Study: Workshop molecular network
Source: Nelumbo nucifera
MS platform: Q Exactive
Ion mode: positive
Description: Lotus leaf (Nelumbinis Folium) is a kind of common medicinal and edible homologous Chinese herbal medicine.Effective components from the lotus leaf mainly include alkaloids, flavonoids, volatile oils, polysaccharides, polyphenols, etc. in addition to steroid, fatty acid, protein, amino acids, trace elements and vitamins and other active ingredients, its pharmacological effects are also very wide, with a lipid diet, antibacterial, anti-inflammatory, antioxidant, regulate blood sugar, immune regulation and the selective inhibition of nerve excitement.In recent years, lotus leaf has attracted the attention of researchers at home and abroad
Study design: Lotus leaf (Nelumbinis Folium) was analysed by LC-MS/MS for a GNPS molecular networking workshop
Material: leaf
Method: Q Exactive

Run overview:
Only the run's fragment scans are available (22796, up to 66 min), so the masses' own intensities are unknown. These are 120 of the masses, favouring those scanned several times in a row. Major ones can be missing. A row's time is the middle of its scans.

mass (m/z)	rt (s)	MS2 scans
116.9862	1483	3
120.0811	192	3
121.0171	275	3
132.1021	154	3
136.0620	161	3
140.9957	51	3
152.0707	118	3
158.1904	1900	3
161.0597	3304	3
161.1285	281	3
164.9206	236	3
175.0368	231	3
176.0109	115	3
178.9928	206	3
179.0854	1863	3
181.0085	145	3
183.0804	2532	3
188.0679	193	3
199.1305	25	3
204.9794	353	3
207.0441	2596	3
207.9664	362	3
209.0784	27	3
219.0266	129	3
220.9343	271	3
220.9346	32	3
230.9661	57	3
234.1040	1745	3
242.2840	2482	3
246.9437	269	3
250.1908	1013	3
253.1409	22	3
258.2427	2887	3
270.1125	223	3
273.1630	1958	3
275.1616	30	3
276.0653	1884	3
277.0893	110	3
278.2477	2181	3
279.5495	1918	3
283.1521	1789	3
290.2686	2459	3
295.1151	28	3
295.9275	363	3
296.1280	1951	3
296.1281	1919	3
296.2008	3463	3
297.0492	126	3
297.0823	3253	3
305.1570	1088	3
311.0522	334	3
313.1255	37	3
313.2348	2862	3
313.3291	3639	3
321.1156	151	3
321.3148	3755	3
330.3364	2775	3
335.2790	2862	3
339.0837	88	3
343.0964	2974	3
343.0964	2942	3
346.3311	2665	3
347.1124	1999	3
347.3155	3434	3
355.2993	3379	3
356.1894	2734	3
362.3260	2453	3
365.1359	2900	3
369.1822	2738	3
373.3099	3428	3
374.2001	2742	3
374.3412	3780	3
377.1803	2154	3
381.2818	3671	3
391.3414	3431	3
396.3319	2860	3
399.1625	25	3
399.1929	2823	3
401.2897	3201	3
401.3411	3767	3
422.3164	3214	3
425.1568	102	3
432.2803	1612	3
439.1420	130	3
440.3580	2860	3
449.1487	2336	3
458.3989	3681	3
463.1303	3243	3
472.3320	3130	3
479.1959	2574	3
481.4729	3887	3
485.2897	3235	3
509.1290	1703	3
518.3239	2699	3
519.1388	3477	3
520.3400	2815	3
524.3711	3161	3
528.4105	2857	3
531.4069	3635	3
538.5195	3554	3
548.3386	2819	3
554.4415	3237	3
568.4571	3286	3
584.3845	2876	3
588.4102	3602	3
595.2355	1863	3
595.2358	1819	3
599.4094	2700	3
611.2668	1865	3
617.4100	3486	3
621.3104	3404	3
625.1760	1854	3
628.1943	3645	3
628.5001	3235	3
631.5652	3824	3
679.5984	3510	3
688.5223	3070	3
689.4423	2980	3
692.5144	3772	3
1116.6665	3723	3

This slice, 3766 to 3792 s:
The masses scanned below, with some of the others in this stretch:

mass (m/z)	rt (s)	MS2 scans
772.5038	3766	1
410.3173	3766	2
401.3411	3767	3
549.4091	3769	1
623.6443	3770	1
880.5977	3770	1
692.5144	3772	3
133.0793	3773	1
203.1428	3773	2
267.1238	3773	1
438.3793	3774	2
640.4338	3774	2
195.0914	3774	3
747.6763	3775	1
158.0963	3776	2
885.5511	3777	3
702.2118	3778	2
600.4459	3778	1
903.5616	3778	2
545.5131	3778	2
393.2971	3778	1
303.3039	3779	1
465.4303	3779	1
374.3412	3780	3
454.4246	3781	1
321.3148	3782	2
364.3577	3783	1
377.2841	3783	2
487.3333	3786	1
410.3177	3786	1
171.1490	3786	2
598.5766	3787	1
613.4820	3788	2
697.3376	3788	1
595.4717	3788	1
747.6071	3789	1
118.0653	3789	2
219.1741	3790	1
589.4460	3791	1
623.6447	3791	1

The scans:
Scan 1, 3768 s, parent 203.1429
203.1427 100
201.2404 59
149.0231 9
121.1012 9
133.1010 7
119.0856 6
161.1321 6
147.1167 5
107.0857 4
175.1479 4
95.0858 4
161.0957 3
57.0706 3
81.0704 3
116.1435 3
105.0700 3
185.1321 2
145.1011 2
Best ion formula, uncertain: C14H19O+.

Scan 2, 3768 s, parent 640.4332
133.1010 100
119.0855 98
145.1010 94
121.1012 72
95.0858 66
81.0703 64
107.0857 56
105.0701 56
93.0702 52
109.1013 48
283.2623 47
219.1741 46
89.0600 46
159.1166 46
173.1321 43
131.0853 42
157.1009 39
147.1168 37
Best ion formula, uncertain: C42H58NO4+. (p = 0.72).
Fragment ions: 219.1741 = C15H23O+; 173.1321 = C13H17+; 159.1166 = C12H15+; 157.1009 = C12H13+; 147.1168 = C11H15+; 145.1010 = C11H13+; 133.1010 = C10H13+; 131.0853 = C10H11+; 121.1012 = C9H13+; 119.0855 = C9H11+; 109.1013 = C8H13+; 107.0857 = C8H11+; 105.0701 = C8H9+; 95.0858 = C7H11+; 93.0702 = C7H9+; 81.0703 = C6H9+

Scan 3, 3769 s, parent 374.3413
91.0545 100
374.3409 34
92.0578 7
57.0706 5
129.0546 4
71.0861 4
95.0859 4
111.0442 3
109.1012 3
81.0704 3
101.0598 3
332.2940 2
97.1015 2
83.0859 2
The ion is C25H44NO+. (p = 1.00).
Fragment ions: 374.3409 = C25H44NO+ (precursor); 91.0545 = C7H7+; 71.0861 = C5H11+; 57.0706 = C4H9+

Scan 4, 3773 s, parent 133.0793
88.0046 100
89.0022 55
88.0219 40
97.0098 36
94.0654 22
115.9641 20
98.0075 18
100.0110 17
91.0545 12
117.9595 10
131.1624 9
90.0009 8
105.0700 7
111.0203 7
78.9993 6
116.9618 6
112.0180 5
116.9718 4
Best ion formula, uncertain: C5H13N2S+. This spectrum alone may not be enough to confirm it. Much of the strong signal is not assigned to this ion.

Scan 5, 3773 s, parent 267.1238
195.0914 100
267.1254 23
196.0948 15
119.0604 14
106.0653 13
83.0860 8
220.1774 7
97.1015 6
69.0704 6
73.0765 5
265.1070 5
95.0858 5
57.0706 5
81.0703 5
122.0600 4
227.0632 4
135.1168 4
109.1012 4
Formula only (level 4): C15H14N4O, [M+H]+.
Fragment ions: 267.1254 = C15H15N4O+ (precursor); 195.0914 = C13H11N2+; 122.0600 = C7H8NO+; 119.0604 = C7H7N2+; 106.0653 = C7H8N+; 95.0858 = C7H11+; 81.0703 = C6H9+; 73.0765 = C3H9N2+; 69.0704 = C5H9+; 57.0706 = C4H9+

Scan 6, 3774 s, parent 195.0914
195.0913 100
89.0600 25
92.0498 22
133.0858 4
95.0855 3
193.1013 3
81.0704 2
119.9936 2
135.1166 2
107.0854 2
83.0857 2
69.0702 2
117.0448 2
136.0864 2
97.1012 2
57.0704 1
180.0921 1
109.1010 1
Best ion formula, uncertain: C13H11N2+.

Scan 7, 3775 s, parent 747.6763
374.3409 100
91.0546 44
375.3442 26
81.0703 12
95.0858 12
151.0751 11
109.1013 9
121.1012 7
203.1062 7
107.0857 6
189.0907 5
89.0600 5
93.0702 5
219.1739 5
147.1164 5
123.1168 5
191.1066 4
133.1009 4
Best ion formula, uncertain: C50H87N2O2+. Another ion of the same compound would help confirm this.

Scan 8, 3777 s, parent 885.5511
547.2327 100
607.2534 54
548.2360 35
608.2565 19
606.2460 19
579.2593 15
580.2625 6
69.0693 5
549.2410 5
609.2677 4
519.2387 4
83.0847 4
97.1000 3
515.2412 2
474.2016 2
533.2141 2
Best ion formula, uncertain: C55H73N4O6+.

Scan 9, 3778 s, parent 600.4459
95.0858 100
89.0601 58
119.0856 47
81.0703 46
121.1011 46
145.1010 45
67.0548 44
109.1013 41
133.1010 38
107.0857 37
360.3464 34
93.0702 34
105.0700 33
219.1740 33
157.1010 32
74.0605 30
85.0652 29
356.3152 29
Formula candidates: C33H62NO8+, score 0.48. Fragments with one fitting formula: 157.1010 C12H13+, 145.1010 C11H13+, 133.1010 C10H13+, 121.1011 C9H13+, 119.0856 C9H11+, 109.1013 C8H13+, 107.0857 C8H11+, 105.0700 C8H9+, 95.0858 C7H11+, 93.0702 C7H9+, 89.0601 C4H9O2+, 85.0652 C5H9O+, 81.0703 C6H9+, 74.0605 C3H8NO+.

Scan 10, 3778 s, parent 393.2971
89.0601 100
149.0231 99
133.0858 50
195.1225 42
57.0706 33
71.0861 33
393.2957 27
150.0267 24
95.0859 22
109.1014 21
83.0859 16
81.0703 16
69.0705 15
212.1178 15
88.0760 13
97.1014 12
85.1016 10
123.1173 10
Tentatively the lipid MG 19:1 (C22H42O4, [M+Na]+). (p = 0.52).
Fragment ions: 393.2957 = C22H42NaO4+ (precursor); 123.1173 = C9H15+; 109.1014 = C8H13+; 97.1014 = C7H13+; 95.0859 = C7H11+; 85.1016 = C6H13+; 83.0859 = C6H11+; 81.0703 = C6H9+; 71.0861 = C5H11+; 69.0705 = C5H9+; 57.0706 = C4H9+

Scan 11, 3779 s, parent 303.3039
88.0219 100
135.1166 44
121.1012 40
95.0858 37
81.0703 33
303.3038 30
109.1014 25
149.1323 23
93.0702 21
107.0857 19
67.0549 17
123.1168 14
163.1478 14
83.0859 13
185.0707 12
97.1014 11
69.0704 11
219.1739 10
The ion is C22H39+. (p = 0.98).
Fragment ions: 303.3038 = C22H39+ (precursor); 163.1478 = C12H19+; 149.1323 = C11H17+; 135.1166 = C10H15+; 123.1168 = C9H15+; 121.1012 = C9H13+; 109.1014 = C8H13+; 107.0857 = C8H11+; 97.1014 = C7H13+; 95.0858 = C7H11+; 93.0702 = C7H9+; 83.0859 = C6H11+; 81.0703 = C6H9+; 69.0704 = C5H9+; 67.0549 = C5H7+
Ranked candidates for C22H40O [M+H-H2O]+: 2-ethyl-3-[(2Z,5Z)-octadeca-2,5-dienyl]oxirane, CCCCCCCCCCCCC=CCC=CCC1OC1CC (5%); CCC=CCC=CCC=CC(O)CCCCCCCCCCC (in silico) (3%); 2-dodecyl-3-[(2Z,5Z)-octa-2,5-dienyl]oxirane, CCC=CCC=CCC1OC1CCCCCCCCCCCC (3%); something else (89%)

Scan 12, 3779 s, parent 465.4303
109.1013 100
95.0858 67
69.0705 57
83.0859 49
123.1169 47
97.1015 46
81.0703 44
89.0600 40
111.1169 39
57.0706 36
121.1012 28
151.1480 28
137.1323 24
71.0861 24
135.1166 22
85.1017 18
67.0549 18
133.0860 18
Best ion formula, uncertain: C30H57O3+. (p = 0.88).
Fragment ions: 151.1480 = C11H19+; 137.1323 = C10H17+; 135.1166 = C10H15+; 123.1169 = C9H15+; 121.1012 = C9H13+; 111.1169 = C8H15+; 109.1013 = C8H13+; 97.1015 = C7H13+; 95.0858 = C7H11+; 85.1017 = C6H13+; 83.0859 = C6H11+; 81.0703 = C6H9+; 71.0861 = C5H11+; 69.0705 = C5H9+; 67.0549 = C5H7+; 57.0706 = C4H9+

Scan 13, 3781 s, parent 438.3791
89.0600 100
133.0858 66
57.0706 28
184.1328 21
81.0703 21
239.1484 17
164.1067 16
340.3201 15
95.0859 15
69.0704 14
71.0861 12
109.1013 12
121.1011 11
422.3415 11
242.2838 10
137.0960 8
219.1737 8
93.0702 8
Best ion formula, uncertain: C23H52NO6+. (p = 0.58).
Fragment ions: 242.2838 = C16H36N+; 239.1484 = C10H23O6+; 219.1737 = C15H23O+; 184.1328 = C10H18NO2+; 164.1067 = C10H14NO+; 137.0960 = C9H13O+; 121.1011 = C9H13+; 109.1013 = C8H13+; 95.0859 = C7H11+; 93.0702 = C7H9+; 81.0703 = C6H9+; 71.0861 = C5H11+; 69.0704 = C5H9+; 57.0706 = C4H9+

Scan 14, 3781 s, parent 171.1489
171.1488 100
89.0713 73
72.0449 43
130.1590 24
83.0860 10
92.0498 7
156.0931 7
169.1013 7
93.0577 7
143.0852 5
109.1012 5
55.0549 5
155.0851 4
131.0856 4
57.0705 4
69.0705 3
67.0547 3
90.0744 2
[M+H]+ of C9H18N2O; best candidate, uncertain: 3-Cyclohexyl-1,1-dimethylurea, CN(C)C(=O)NC1CCCCC1. (p = 0.51).
Fragment ions: 171.1488 = C9H19N2O+ (precursor); 109.1012 = C8H13+; 92.0498 = C6H6N+; 89.0713 = C3H9N2O+; 83.0860 = C6H11+; 72.0449 = C3H6NO+; 69.0705 = C5H9+; 57.0705 = C4H9+; 55.0549 = C4H7+
Ranked candidates for C9H18N2O [M+H]+: 3-Cyclohexyl-1,1-dimethylurea, CN(C)C(=O)NC1CCCCC1 (51%); something else (49%)

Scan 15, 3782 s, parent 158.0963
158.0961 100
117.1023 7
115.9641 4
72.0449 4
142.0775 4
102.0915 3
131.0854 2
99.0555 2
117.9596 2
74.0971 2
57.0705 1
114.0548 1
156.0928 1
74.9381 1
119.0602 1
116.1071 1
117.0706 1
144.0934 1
Best ion formula, uncertain: C11H12N+. This spectrum alone may not be enough to confirm it.

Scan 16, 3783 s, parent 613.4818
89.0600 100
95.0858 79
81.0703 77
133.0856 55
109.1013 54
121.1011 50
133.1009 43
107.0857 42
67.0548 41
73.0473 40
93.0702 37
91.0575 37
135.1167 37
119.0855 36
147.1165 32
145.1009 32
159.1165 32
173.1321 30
Best ion formula, uncertain: C39H65O5+.
Fragment ions: 173.1321 = C13H17+; 159.1165 = C12H15+; 147.1165 = C11H15+; 145.1009 = C11H13+; 135.1167 = C10H15+; 133.1009 = C10H13+; 121.1011 = C9H13+; 119.0855 = C9H11+; 109.1013 = C8H13+; 107.0857 = C8H11+; 95.0858 = C7H11+; 93.0702 = C7H9+; 81.0703 = C6H9+; 67.0548 = C5H7+

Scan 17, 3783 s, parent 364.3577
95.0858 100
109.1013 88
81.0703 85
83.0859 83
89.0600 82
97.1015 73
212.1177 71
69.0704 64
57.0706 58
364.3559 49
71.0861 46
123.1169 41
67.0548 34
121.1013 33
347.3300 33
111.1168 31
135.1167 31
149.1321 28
The ion is C24H46NO+. (p = 1.00).
Fragment ions: 364.3559 = C24H46NO+ (precursor); 149.1321 = C11H17+; 135.1167 = C10H15+; 123.1169 = C9H15+; 121.1013 = C9H13+; 111.1168 = C8H15+; 109.1013 = C8H13+; 97.1015 = C7H13+; 95.0858 = C7H11+; 83.0859 = C6H11+; 81.0703 = C6H9+; 71.0861 = C5H11+; 69.0704 = C5H9+; 67.0548 = C5H7+; 57.0706 = C4H9+

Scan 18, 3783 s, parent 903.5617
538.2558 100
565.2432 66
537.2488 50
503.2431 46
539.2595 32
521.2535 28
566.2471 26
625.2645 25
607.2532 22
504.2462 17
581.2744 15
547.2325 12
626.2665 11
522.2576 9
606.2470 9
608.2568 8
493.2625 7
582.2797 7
[M+H]+ of C55H74N4O7; a weak lead is C=Cc1c(C)c2cc3nc(c4c5nc(cc6[nH]c(cc1[nH]2)c(C)c6CC)C(C)=C5C(=O)OC4(O)C(=O)OC)C(CCC(=O)OCC=C(C)CCCC(C)CCCC(C)CCCC(C)C)C3C or something close to it. (p = 0.60).
Fragment ions: 625.2645 = C35H37N4O7+; 547.2325 = C30H33N3O7+•; 538.2558 = C29H36N3O7+; 537.2488 = C32H33N4O4+; 521.2535 = C31H37O7+

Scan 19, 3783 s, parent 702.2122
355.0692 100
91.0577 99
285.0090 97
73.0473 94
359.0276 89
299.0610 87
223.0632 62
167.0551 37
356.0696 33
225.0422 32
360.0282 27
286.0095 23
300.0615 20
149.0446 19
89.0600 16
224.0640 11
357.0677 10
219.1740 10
Reads as siloxane background ion. (p = 0.95)

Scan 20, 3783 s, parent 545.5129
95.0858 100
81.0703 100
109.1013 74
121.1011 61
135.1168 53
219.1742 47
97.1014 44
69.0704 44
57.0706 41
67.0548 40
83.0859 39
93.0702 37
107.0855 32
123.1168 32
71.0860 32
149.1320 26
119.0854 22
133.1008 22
Fragments with one fitting formula: 135.1168 C10H15+, 133.1008 C10H13+, 123.1168 C9H15+, 121.1011 C9H13+, 119.0854 C9H11+, 109.1013 C8H13+, 107.0855 C8H11+, 97.1014 C7H13+, 95.0858 C7H11+, 93.0702 C7H9+, 83.0859 C6H11+, 81.0703 C6H9+, 71.0860 C5H11+, 69.0704 C5H9+, 67.0548 C5H7+.

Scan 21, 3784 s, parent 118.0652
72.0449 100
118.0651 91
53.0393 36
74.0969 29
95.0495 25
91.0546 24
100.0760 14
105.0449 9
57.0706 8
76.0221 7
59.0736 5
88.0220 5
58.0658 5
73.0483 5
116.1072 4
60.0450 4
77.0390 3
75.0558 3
The ion is C8H8N+.

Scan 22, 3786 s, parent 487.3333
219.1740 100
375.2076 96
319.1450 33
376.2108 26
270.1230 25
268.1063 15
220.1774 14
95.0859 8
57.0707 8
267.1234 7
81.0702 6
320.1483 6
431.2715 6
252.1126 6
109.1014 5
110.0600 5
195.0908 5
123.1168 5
Best ion formula, uncertain: C30H48O3P+.

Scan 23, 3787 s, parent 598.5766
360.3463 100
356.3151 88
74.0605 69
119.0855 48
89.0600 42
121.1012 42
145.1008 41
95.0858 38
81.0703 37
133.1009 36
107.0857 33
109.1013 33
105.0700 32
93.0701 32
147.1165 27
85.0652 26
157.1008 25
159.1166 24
Ion C37H76NO4+, likely [M+H]+ of C37H75NO4; structure open. (p = 0.98). Class: Fatty Acyls.
Fragment ions: 159.1166 = C12H15+; 157.1008 = C12H13+; 147.1165 = C11H15+; 145.1008 = C11H13+; 133.1009 = C10H13+; 121.1012 = C9H13+; 119.0855 = C9H11+; 109.1013 = C8H13+; 107.0857 = C8H11+; 105.0700 = C8H9+; 95.0858 = C7H11+; 93.0701 = C7H9+; 85.0652 = C5H9O+; 81.0703 = C6H9+; 74.0605 = C3H8NO+
Ranked candidates for C37H75NO4 [M+H]+: CCCCCCCCCCCCCCCCOCC(O)CN(CCO)C(=O)CCCCCCCCCCCCCCC (50%); something else (50%)

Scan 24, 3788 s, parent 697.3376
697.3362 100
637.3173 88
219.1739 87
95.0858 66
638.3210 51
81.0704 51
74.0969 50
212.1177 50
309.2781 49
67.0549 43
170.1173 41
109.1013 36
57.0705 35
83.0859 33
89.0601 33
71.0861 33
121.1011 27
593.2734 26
Precursor loses C2H4O2 to 637.3173. Fragments with one fitting formula: 170.1173 C9H16NO2+, 121.1011 C9H13+, 109.1013 C8H13+, 95.0858 C7H11+, 89.0601 C4H9O2+, 83.0859 C6H11+, 81.0704 C6H9+, 74.0969 C4H12N+, 71.0861 C5H11+.

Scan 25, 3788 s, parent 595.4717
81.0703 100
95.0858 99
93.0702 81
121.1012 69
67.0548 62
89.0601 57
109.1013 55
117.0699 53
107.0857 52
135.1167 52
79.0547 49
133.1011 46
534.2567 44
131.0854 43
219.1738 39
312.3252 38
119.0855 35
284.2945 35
Best ion formula, uncertain: C39H63O4+.
Fragment ions: 219.1738 = C15H23O+; 135.1167 = C10H15+; 133.1011 = C10H13+; 131.0854 = C10H11+; 121.1012 = C9H13+; 119.0855 = C9H11+; 117.0699 = C9H9+; 109.1013 = C8H13+; 107.0857 = C8H11+; 95.0858 = C7H11+; 93.0702 = C7H9+; 81.0703 = C6H9+; 79.0547 = C6H7+; 67.0548 = C5H7+

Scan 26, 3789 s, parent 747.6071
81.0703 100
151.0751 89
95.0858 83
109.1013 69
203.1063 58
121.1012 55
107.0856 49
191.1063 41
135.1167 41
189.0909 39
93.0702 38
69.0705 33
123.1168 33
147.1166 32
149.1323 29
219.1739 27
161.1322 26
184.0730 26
Formula candidates: C53H79O2+, score 0.65. If right, neutral C53H78O2, [M+H]+. Assuming C53H79O2+: assigned product ions: 219.1739 C15H23O+, 203.1063 C13H15O2+, 191.1063 C12H15O2+, 189.0909 C12H13O2+, 161.1322 C12H17+, 151.0751 C9H11O2+, 149.1323 C11H17+, 147.1166 C11H15+, 135.1167 C10H15+, 123.1168 C9H15+, 121.1012 C9H13+, 109.1013 C8H13+, 107.0856 C8H11+, 95.0858 C7H11+, 93.0702 C7H9+, 81.0703 C6H9+, 69.0705 C5H9+.

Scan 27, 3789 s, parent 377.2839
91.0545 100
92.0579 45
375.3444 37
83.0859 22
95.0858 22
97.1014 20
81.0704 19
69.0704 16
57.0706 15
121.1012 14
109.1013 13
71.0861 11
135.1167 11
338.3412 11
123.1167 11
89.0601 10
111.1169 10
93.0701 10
Fragments with one fitting formula: 135.1167 C10H15+, 123.1167 C9H15+, 121.1012 C9H13+, 111.1169 C8H15+, 109.1013 C8H13+, 97.1014 C7H13+, 95.0858 C7H11+, 93.0701 C7H9+, 91.0545 C7H7+, 89.0601 C4H9O2+, 83.0859 C6H11+, 81.0704 C6H9+, 71.0861 C5H11+, 69.0704 C5H9+.

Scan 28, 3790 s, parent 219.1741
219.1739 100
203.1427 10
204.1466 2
Ion C15H23O+, likely [M+H]+ of C15H22O; structure open. A better scan would help confirm this. (p = 0.74).
Fragment ions: 219.1739 = C15H23O+ (precursor); 203.1427 = C14H19O+

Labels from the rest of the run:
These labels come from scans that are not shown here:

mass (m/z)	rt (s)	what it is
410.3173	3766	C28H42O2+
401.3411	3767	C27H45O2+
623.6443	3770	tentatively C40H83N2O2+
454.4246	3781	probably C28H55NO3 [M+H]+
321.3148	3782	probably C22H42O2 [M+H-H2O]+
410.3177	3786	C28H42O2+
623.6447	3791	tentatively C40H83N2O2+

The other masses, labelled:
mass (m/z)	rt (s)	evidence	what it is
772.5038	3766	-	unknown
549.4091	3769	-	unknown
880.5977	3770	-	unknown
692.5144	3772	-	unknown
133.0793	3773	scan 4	tentatively C5H13N2S+ (the spectrum may be mixed)
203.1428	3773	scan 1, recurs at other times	tentatively C14H19O+ (perhaps background, or a peak's tail)
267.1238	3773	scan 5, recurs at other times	probably C15H14N4O [M+H]+ (perhaps background, or a peak's tail)
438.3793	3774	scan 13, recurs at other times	tentatively C23H52NO6+ (perhaps background, or a peak's tail)
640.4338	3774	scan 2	tentatively C42H58NO4+
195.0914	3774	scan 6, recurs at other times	tentatively C13H11N2+ (perhaps background, or a peak's tail)
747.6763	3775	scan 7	tentatively C50H87N2O2+
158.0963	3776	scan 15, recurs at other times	tentatively C11H12N+ (perhaps background, or a peak's tail)
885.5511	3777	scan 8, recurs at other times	tentatively C55H73N4O6+ (perhaps background, or a peak's tail)
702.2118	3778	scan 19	probably a siloxane background ion
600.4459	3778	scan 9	unknown
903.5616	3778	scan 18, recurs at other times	tentatively C=Cc1c(C)c2cc3nc(c4c5nc(cc6[nH]c(cc1[nH]2)c(C)c6CC)C(C)=C5C(=O)OC4(O)C(=O)OC)C(CCC(=O)OCC=C(C)CCCC(C)CCCC(C)CCCC(C)C)C3C or an isomer, C55H74N4O7 [M+H]+ (perhaps background, or a peak's tail)
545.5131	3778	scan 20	unknown
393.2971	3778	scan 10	tentatively MG 19:1, C22H42O4 [M+Na]+
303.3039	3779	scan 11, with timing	probably [M+H-2H2O]+ of the molecule that gives 321.3148 (C22H42O2)
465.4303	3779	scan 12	tentatively C30H57O3+
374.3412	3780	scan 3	C25H44NO+
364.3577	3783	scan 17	C24H46NO+
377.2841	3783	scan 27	unknown
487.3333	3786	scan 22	tentatively C30H48O3P+
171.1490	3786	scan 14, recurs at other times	tentatively 3-Cyclohexyl-1,1-dimethylurea, C9H18N2O [M+H]+ (perhaps background, or a peak's tail)
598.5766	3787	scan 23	probably C37H75NO4 [M+H]+
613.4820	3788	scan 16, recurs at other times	tentatively C39H65O5+ (perhaps background, or a peak's tail)
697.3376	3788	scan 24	unknown
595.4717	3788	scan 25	tentatively C39H63O4+
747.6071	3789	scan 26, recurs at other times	unknown (perhaps background, or a peak's tail)
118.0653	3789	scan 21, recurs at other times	probably C8H8N+ (perhaps background, or a peak's tail)
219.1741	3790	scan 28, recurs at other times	probably C15H22O [M+H]+ (perhaps background, or a peak's tail)
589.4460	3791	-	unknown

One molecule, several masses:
- At 3782 s, 2 masses probably come from one molecule, C22H42O2: 321.3148 [M+H-H2O]+ and 303.3039 [M+H-2H2O]+.